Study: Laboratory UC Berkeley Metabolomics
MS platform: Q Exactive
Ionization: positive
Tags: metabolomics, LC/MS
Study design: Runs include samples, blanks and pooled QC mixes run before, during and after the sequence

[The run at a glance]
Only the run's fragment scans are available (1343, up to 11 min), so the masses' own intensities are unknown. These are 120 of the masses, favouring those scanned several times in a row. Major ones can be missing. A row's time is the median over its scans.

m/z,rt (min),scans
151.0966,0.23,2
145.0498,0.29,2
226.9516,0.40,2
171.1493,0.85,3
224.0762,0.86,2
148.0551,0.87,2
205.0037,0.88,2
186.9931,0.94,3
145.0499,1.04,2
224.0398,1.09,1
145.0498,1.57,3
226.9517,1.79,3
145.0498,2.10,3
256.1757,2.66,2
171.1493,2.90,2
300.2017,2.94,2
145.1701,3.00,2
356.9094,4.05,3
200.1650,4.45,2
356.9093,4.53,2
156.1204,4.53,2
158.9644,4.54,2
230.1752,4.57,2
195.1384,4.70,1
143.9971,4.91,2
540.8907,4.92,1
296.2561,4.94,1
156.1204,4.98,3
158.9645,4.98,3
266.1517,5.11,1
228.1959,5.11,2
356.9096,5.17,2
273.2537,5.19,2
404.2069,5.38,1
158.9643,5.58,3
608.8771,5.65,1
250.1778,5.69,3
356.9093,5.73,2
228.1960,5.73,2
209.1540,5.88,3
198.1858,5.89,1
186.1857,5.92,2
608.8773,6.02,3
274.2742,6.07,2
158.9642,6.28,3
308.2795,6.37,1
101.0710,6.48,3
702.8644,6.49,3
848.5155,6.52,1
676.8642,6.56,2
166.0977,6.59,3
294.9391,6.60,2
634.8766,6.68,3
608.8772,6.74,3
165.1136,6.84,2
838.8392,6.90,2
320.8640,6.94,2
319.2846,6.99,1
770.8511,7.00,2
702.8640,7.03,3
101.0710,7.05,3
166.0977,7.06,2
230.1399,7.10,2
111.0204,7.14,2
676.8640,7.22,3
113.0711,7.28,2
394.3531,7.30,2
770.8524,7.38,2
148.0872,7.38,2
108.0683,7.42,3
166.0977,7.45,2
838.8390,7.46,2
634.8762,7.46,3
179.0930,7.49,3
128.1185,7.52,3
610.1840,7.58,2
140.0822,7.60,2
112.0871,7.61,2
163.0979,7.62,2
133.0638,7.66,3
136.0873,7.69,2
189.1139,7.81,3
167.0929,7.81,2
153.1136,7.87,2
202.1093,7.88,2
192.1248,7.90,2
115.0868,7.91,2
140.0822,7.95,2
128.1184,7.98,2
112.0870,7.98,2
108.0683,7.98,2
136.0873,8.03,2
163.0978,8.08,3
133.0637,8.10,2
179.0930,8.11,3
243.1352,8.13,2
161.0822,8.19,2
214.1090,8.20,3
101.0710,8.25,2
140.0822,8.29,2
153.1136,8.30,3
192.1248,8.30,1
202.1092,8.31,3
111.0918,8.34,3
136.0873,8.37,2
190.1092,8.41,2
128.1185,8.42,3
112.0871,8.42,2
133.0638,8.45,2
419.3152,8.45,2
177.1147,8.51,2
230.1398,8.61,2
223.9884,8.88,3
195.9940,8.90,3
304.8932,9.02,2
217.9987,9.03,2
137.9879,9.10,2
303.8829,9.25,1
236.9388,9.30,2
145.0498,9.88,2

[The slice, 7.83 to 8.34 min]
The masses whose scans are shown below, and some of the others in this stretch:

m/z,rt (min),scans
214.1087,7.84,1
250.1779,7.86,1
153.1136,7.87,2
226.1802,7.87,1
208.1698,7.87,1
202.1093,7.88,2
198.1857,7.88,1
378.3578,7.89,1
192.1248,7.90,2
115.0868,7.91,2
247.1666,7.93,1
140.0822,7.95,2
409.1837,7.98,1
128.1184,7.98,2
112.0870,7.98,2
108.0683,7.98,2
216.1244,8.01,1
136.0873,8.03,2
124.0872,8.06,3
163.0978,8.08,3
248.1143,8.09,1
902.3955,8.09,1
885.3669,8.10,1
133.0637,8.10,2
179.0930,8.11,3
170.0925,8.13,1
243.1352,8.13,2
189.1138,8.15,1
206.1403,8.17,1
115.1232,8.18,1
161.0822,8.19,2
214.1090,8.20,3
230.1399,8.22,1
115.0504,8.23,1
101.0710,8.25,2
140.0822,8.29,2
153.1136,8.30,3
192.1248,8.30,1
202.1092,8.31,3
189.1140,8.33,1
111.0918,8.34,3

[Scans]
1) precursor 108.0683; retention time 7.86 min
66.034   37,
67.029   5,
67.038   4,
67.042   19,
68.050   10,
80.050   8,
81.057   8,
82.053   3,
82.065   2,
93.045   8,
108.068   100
Losses from the precursor: HCN to 81.057. Low-mass fragments fit 93.045 C5H5N2+, 80.050 C5H6N+, 68.050 C4H6N+, 67.029 C3H3N2+, 66.034 C4H4N+. No formula scored well. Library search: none.

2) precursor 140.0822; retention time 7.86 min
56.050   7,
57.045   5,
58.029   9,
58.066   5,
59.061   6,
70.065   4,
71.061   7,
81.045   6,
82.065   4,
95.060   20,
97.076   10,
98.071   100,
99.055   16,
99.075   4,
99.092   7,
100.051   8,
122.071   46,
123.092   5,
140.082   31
Likely formula C6H9N3O ([M+H]+, ion C6H10N3O+).
Fragment ions:
56.050 = C3H6N+ (loss of C3H4N2O)
57.045 = C2H5N2+ (loss of C4H5NO)
58.029 = C2H4NO+ (loss of C4H6N2)
58.066 = C3H8N+ (loss of C3H2N2O)
59.061 = C2H7N2+ (loss of C4H3NO)
70.065 = C4H8N+ (loss of C2H2N2O)
71.061 = C3H7N2+ (loss of C3H3NO)
81.045 = C4H5N2+ (loss of C2H5NO)
82.065 = C5H8N+ (loss of CH2N2O)
95.060 = C5H7N2+ (loss of CH3NO)
97.076 = C5H9N2+ (loss of HNCO)
98.071 = C4H8N3+ (loss of C2H2O)
99.055 = C4H7N2O+ (loss of C2H3N)
100.051 = C3H6N3O+ (loss of C3H4)
122.071 = C6H8N3+ (loss of H2O)
140.082 = C6H10N3O+ (precursor)

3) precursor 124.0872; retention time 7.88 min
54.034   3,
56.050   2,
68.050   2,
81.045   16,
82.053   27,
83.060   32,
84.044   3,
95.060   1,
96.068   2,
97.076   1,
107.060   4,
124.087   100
The ion is C6H10N3+.
Fragment ions:
54.034 = C3H4N+ (loss of C3H6N2)
56.050 = C3H6N+ (loss of C3H4N2)
68.050 = C4H6N+ (loss of C2H4N2)
81.045 = C4H5N2+ (loss of C2H5N)
83.060 = C4H7N2+ (loss of C2H3N)
95.060 = C5H7N2+ (loss of CH3N)
97.076 = C5H9N2+ (loss of HCN)
107.060 = C6H7N2+ (loss of NH3)
124.087 = C6H10N3+ (precursor)

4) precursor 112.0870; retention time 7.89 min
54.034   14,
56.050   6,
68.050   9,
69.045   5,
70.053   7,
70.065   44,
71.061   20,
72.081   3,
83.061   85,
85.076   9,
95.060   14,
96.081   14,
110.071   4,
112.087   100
The ion is C5H10N3+.
Fragment ions:
54.034 = C3H4N+ (loss of C2H6N2)
56.050 = C3H6N+ (loss of C2H4N2)
68.050 = C4H6N+ (loss of CH4N2)
69.045 = C3H5N2+ (loss of C2H5N)
70.065 = C4H8N+ (loss of CH2N2)
71.061 = C3H7N2+ (loss of C2H3N)
72.081 = C4H10N+ (loss of CN2)
83.061 = C4H7N2+ (loss of CH3N)
85.076 = C4H9N2+ (loss of HCN)
95.060 = C5H7N2+ (loss of NH3)
112.087 = C5H10N3+ (precursor)

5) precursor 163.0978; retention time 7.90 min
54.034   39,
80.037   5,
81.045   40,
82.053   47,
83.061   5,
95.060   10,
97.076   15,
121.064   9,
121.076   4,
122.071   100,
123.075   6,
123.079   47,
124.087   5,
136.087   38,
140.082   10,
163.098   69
The ion is C8H11N4+.
Fragment ions:
54.034 = C3H4N+
81.045 = C4H5N2+ (loss of C4H6N2)
83.061 = C4H7N2+ (loss of C4H4N2)
95.060 = C5H7N2+ (loss of C3H4N2)
97.076 = C5H9N2+ (loss of C3H2N2)
121.076 = C7H9N2+ (loss of CH2N2)
122.071 = C6H8N3+ (loss of C2H3N)
123.079 = C6H9N3+•
124.087 = C6H10N3+ (loss of C2HN)
136.087 = C7H10N3+ (loss of HCN)
163.098 = C8H11N4+ (precursor)

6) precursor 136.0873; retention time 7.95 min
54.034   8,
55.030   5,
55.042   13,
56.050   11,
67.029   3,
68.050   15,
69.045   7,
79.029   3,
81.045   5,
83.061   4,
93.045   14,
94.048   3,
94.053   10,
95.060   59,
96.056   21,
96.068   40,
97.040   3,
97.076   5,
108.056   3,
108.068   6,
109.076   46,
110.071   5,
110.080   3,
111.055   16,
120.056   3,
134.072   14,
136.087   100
The ion is C7H10N3+.
Fragment ions:
54.034 = C3H4N+ (loss of C4H6N2)
55.030 = C2H3N2+ (loss of C5H7N)
56.050 = C3H6N+ (loss of C4H4N2)
67.029 = C3H3N2+ (loss of C4H7N)
68.050 = C4H6N+ (loss of C3H4N2)
69.045 = C3H5N2+ (loss of C4H5N)
79.029 = C4H3N2+ (loss of C3H7N)
81.045 = C4H5N2+ (loss of C3H5N)
83.061 = C4H7N2+ (loss of C3H3N)
93.045 = C5H5N2+ (loss of C2H5N)
94.053 = C5H6N2+•
95.060 = C5H7N2+ (loss of C2H3N)
96.056 = C4H6N3+ (loss of C3H4)
97.076 = C5H9N2+ (loss of C2HN)
108.056 = C5H6N3+ (loss of C2H4)
108.068 = C6H8N2+•
109.076 = C6H9N2+ (loss of HCN)
110.071 = C5H8N3+ (loss of C2H2)
120.056 = C6H6N3+ (loss of CH4)
136.087 = C7H10N3+ (precursor)

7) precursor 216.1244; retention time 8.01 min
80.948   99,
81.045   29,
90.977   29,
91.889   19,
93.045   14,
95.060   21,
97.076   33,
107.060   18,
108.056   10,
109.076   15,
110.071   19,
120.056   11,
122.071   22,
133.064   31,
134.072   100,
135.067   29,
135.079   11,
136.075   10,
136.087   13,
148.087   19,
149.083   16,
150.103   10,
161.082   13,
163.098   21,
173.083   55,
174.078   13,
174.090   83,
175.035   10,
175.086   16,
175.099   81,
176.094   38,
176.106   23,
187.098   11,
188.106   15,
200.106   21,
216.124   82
The ion is C11H14N5+. This scan alone may not settle the call.
Fragment ions:
81.045 = C4H5N2+
93.045 = C5H5N2+
95.060 = C5H7N2+
97.076 = C5H9N2+
107.060 = C6H7N2+
108.056 = C5H6N3+
109.076 = C6H9N2+
110.071 = C5H8N3+
120.056 = C6H6N3+ (loss of C5H8N2)
122.071 = C6H8N3+ (loss of C5H6N2)
133.064 = C7H7N3+•
134.072 = C7H8N3+ (loss of C4H6N2)
135.067 = C6H7N4+ (loss of C5H7N)
135.079 = C7H9N3+•
136.087 = C7H10N3+ (loss of C4H4N2)
148.087 = C8H10N3+ (loss of C3H4N2)
149.083 = C7H9N4+ (loss of C4H5N)
150.103 = C8H12N3+ (loss of C3H2N2)
161.082 = C8H9N4+ (loss of C3H5N)
163.098 = C8H11N4+ (loss of C3H3N)
173.083 = C9H9N4+ (loss of C2H5N)
174.078 = C8H8N5+ (loss of C3H6)
174.090 = C9H10N4+•
175.086 = C8H9N5+•
175.099 = C9H11N4+ (loss of C2H3N)
176.094 = C8H10N5+ (loss of C3H4)
176.106 = C9H12N4+•
187.098 = C10H11N4+ (loss of CH3N)
188.106 = C10H12N4+•
200.106 = C11H12N4+•
216.124 = C11H14N5+ (precursor)

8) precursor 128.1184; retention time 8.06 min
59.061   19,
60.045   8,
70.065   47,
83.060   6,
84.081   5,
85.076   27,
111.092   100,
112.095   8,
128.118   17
The ion is C6H14N3+.
Possible structures for C6H13N3 [M+H]+ (probability):
2-(2-methyl-4,5-dihydroimidazol-1-yl)ethanamine, CC1=NCCN1CCN: 10%
not listed: 90%
Fragment ions:
59.061 = C2H7N2+ (loss of C4H7N)
70.065 = C4H8N+ (loss of C2H6N2)
83.060 = C4H7N2+ (loss of C2H7N)
84.081 = C5H10N+ (loss of CH4N2)
85.076 = C4H9N2+ (loss of C2H5N)
111.092 = C6H11N2+ (loss of NH3)
128.118 = C6H14N3+ (precursor)

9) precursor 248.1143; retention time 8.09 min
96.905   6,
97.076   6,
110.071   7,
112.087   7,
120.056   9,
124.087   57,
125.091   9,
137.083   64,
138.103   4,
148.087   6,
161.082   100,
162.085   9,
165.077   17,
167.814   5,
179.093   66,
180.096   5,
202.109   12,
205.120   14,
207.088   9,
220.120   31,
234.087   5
Tentative composition C11H14N5O2+.
Fragment ions:
97.076 = C5H9N2+
110.071 = C5H8N3+
112.087 = C5H10N3+
120.056 = C6H6N3+
124.087 = C6H10N3+
137.083 = C6H9N4+
138.103 = C7H12N3+
148.087 = C8H10N3+
161.082 = C8H9N4+ (loss of C3H5NO2)
165.077 = C7H9N4O+ (loss of C4H5NO)
179.093 = C8H11N4O+ (loss of C3H3NO)
202.109 = C10H12N5+ (loss of CH2O2)
207.088 = C9H11N4O2+ (loss of C2H3N)
220.120 = C10H14N5O+ (loss of CO)

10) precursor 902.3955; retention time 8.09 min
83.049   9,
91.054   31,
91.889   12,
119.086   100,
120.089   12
Low-mass fragments fit 119.086 C9H11+, 91.054 C7H7+. Commonly read as 91.054 (benzyl or tropylium), though other structures fit. No formula scored well. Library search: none.

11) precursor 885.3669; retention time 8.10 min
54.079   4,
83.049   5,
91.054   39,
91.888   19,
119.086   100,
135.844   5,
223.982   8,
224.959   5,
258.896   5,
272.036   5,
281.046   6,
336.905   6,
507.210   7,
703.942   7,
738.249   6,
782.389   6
Low-mass fragments fit 119.086 C9H11+, 91.054 C7H7+, 83.049 C5H7O+. Commonly read as 91.054 (benzyl or tropylium), though other structures fit. No formula scored well. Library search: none.

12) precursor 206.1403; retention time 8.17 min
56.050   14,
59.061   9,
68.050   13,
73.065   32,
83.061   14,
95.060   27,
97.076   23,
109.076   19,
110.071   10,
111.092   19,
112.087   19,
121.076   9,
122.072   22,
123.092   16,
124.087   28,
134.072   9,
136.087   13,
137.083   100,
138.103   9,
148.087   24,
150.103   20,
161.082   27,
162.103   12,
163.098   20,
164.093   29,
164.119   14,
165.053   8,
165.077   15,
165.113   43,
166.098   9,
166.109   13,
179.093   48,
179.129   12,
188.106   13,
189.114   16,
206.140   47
Tentative composition C10H16N5+.
Fragment ions:
56.050 = C3H6N+
59.061 = C2H7N2+
68.050 = C4H6N+
83.061 = C4H7N2+
95.060 = C5H7N2+
97.076 = C5H9N2+
109.076 = C6H9N2+ (loss of C4H7N3)
110.071 = C5H8N3+ (loss of C5H8N2)
111.092 = C6H11N2+ (loss of C4H5N3)
112.087 = C5H10N3+ (loss of C5H6N2)
121.076 = C7H9N2+ (loss of C3H7N3)
122.072 = C6H8N3+ (loss of C4H8N2)
123.092 = C7H11N2+ (loss of C3H5N3)
124.087 = C6H10N3+ (loss of C4H6N2)
134.072 = C7H8N3+ (loss of C3H8N2)
136.087 = C7H10N3+ (loss of C3H6N2)
137.083 = C6H9N4+ (loss of C4H7N)
138.103 = C7H12N3+ (loss of C3H4N2)
148.087 = C8H10N3+ (loss of C2H6N2)
150.103 = C8H12N3+ (loss of C2H4N2)
161.082 = C8H9N4+ (loss of C2H7N)
162.103 = C9H12N3+ (loss of CH4N2)
163.098 = C8H11N4+ (loss of C2H5N)
164.093 = C7H10N5+ (loss of C3H6)
164.119 = C9H14N3+ (loss of CH2N2)
165.113 = C8H13N4+ (loss of C2H3N)
166.109 = C7H12N5+ (loss of C3H4)
179.129 = C9H15N4+ (loss of HCN)
188.106 = C10H12N4+•
189.114 = C10H13N4+ (loss of NH3)
206.140 = C10H16N5+ (precursor)

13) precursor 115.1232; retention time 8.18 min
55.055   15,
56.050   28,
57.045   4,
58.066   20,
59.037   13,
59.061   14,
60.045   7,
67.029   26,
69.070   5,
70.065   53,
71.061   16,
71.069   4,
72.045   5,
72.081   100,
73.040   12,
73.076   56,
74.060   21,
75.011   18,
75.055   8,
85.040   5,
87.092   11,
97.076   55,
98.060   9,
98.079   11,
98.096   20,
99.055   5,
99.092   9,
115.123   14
Likely formula C6H14N2 ([M+H]+, ion C6H15N2+).
Fragment ions:
55.055 = C4H7+ (loss of C2H8N2)
56.050 = C3H6N+ (loss of C3H9N)
57.045 = C2H5N2+ (loss of C4H10)
58.066 = C3H8N+ (loss of C3H7N)
59.061 = C2H7N2+ (loss of C4H8)
69.070 = C5H9+ (loss of CH6N2)
70.065 = C4H8N+ (loss of C2H7N)
71.061 = C3H7N2+ (loss of C3H8)
72.081 = C4H10N+ (loss of C2H5N)
73.076 = C3H9N2+ (loss of C3H6)
87.092 = C4H11N2+ (loss of C2H4)
98.096 = C6H12N+ (loss of NH3)
99.092 = C5H11N2+ (loss of CH4)
115.123 = C6H15N2+ (precursor)

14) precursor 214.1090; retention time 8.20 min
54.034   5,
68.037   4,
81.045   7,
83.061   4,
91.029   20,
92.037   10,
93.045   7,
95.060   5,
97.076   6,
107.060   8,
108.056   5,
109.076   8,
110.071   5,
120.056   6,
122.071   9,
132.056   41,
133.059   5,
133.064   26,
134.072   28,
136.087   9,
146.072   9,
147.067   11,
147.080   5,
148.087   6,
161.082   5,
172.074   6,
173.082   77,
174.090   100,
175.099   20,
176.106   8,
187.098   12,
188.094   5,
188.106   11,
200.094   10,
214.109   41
The ion is C11H12N5+.
Fragment ions:
54.034 = C3H4N+
81.045 = C4H5N2+
83.061 = C4H7N2+
91.029 = C5H3N2+
93.045 = C5H5N2+
95.060 = C5H7N2+
97.076 = C5H9N2+
107.060 = C6H7N2+
108.056 = C5H6N3+
109.076 = C6H9N2+
110.071 = C5H8N3+
120.056 = C6H6N3+ (loss of C5H6N2)
122.071 = C6H8N3+ (loss of C5H4N2)
132.056 = C7H6N3+ (loss of C4H6N2)
133.064 = C7H7N3+•
134.072 = C7H8N3+ (loss of C4H4N2)
136.087 = C7H10N3+ (loss of C4H2N2)
146.072 = C8H8N3+ (loss of C3H4N2)
147.067 = C7H7N4+ (loss of C4H5N)
148.087 = C8H10N3+ (loss of C3H2N2)
161.082 = C8H9N4+ (loss of C3H3N)
173.082 = C9H9N4+ (loss of C2H3N)
174.090 = C9H10N4+•
175.099 = C9H11N4+ (loss of C2HN)
187.098 = C10H11N4+ (loss of HCN)
188.094 = C9H10N5+ (loss of C2H2)
188.106 = C10H12N4+•
200.094 = C10H10N5+ (loss of CH2)
214.109 = C11H12N5+ (precursor)

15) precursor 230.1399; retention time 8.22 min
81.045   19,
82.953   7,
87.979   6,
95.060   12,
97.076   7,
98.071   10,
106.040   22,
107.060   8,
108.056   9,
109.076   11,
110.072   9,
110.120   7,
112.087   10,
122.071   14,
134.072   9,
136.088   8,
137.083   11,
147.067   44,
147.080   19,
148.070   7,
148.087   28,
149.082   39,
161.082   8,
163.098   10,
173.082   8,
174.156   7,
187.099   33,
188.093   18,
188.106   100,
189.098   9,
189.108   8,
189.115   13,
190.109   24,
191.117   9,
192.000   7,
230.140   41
Tentative composition C12H16N5+. This ion alone may not settle the call.
Fragment ions:
81.045 = C4H5N2+
95.060 = C5H7N2+
97.076 = C5H9N2+
98.071 = C4H8N3+
106.040 = C5H4N3+
107.060 = C6H7N2+
108.056 = C5H6N3+
109.076 = C6H9N2+
110.072 = C5H8N3+
112.087 = C5H10N3+
122.071 = C6H8N3+
134.072 = C7H8N3+ (loss of C5H8N2)
136.088 = C7H10N3+ (loss of C5H6N2)
137.083 = C6H9N4+ (loss of C6H7N)
147.067 = C7H7N4+ (loss of C5H9N)
147.080 = C8H9N3+•
148.087 = C8H10N3+ (loss of C4H6N2)
149.082 = C7H9N4+ (loss of C5H7N)
161.082 = C8H9N4+ (loss of C4H7N)
163.098 = C8H11N4+ (loss of C4H5N)
173.082 = C9H9N4+ (loss of C3H7N)
187.099 = C10H11N4+ (loss of C2H5N)
188.093 = C9H10N5+ (loss of C3H6)
188.106 = C10H12N4+•
189.115 = C10H13N4+ (loss of C2H3N)
190.109 = C9H12N5+ (loss of C3H4)
230.140 = C12H16N5+ (precursor)

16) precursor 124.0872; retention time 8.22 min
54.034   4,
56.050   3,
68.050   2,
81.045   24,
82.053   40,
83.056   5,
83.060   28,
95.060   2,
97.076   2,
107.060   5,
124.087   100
The ion is C6H10N3+.
Fragment ions:
54.034 = C3H4N+ (loss of C3H6N2)
56.050 = C3H6N+ (loss of C3H4N2)
68.050 = C4H6N+ (loss of C2H4N2)
81.045 = C4H5N2+ (loss of C2H5N)
83.060 = C4H7N2+ (loss of C2H3N)
95.060 = C5H7N2+ (loss of CH3N)
97.076 = C5H9N2+ (loss of HCN)
107.060 = C6H7N2+ (loss of NH3)
124.087 = C6H10N3+ (precursor)

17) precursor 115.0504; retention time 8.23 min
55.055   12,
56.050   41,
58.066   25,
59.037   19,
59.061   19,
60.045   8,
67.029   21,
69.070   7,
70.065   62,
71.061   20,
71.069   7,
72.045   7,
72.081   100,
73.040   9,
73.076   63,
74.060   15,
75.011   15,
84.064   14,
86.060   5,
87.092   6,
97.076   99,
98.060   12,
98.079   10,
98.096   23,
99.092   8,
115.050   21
Tentative composition C4H7N2O2+. This spectrum alone may not be enough to confirm it. Some main peaks are unassigned, so the spectrum may be mixed.

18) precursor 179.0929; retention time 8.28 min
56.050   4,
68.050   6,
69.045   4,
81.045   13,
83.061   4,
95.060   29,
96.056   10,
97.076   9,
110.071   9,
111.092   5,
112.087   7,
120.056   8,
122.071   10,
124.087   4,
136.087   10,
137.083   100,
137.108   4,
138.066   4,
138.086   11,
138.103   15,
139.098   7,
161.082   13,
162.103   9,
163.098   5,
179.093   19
Likely formula C8H10N4O ([M+H]+, ion C8H11N4O+).
Fragment ions:
56.050 = C3H6N+
68.050 = C4H6N+
69.045 = C3H5N2+
81.045 = C4H5N2+ (loss of C4H6N2O)
83.061 = C4H7N2+ (loss of C4H4N2O)
95.060 = C5H7N2+ (loss of C3H4N2O)
96.056 = C4H6N3+ (loss of C4H5NO)
97.076 = C5H9N2+ (loss of C3H2N2O)
110.071 = C5H8N3+ (loss of C3H3NO)
111.092 = C6H11N2+ (loss of C2N2O)
112.087 = C5H10N3+ (loss of C3HNO)
120.056 = C6H6N3+ (loss of C2H5NO)
122.071 = C6H8N3+ (loss of C2H3NO)
124.087 = C6H10N3+ (loss of C2HNO)
136.087 = C7H10N3+ (loss of HNCO)
137.083 = C6H9N4+ (loss of C2H2O)
138.066 = C6H8N3O+ (loss of C2H3N)
161.082 = C8H9N4+ (loss of H2O)
179.093 = C8H11N4O+ (precursor)

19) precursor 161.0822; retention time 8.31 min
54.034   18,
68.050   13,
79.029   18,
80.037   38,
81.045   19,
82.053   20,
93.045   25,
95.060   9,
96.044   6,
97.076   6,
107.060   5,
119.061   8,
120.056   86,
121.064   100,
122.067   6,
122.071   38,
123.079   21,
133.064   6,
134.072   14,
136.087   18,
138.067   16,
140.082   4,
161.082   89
Appears at about the same time as scan 18, and the two masses fit one molecule, C8H10N4O, as [M+H]+ there and [M+H-H2O]+ here. The ion is then C8H9N4+.
Fragment ions:
54.034 = C3H4N+
68.050 = C4H6N+ (loss of C4H3N3)
79.029 = C4H3N2+ (loss of C4H6N2)
80.037 = C4H4N2+•
81.045 = C4H5N2+ (loss of C4H4N2)
93.045 = C5H5N2+ (loss of C3H4N2)
95.060 = C5H7N2+ (loss of C3H2N2)
107.060 = C6H7N2+ (loss of C2H2N2)
119.061 = C7H7N2+ (loss of CH2N2)
120.056 = C6H6N3+ (loss of C2H3N)
121.064 = C6H7N3+•
122.071 = C6H8N3+ (loss of C2HN)
134.072 = C7H8N3+ (loss of HCN)
161.082 = C8H9N4+ (precursor)

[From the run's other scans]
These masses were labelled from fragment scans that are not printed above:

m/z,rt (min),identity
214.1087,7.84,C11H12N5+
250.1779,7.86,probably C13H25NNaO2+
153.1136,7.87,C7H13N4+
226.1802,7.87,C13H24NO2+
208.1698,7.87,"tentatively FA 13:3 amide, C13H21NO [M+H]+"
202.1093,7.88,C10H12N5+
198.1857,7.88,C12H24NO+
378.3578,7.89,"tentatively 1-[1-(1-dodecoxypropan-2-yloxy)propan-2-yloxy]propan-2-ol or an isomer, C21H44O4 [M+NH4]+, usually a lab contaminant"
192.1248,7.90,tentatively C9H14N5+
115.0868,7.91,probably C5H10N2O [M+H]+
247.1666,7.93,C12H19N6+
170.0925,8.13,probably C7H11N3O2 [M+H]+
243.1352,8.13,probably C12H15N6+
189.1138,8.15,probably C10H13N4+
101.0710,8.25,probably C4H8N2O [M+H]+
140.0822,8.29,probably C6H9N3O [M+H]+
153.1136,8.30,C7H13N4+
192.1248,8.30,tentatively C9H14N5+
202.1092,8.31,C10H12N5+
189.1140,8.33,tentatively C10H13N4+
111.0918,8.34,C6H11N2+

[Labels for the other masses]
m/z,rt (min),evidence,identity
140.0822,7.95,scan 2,probably C6H9N3O [M+H]+
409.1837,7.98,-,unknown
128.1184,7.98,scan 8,C6H14N3+
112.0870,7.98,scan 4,C5H10N3+
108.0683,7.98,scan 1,unknown
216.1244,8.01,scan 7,probably C11H14N5+
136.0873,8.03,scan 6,C7H10N3+
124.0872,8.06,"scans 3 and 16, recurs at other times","C6H10N3+ (perhaps background, or a peak's tail)"
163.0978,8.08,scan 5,C8H11N4+
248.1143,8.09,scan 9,tentatively C11H14N5O2+
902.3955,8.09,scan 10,unknown
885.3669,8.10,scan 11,unknown
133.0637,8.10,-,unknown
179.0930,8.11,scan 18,probably C8H10N4O [M+H]+
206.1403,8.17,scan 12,tentatively C10H16N5+
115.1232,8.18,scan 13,probably C6H14N2 [M+H]+
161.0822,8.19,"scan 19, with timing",probably [M+H-H2O]+ of the molecule that gives 179.0930 (C8H10N4O)
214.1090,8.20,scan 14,C11H12N5+
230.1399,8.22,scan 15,tentatively C12H16N5+
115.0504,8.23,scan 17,tentatively C4H7N2O2+ (the spectrum may be mixed)

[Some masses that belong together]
- At 8.11 min, 2 masses probably come from one molecule, C8H10N4O: 179.0930 [M+H]+ and 161.0822 [M+H-H2O]+.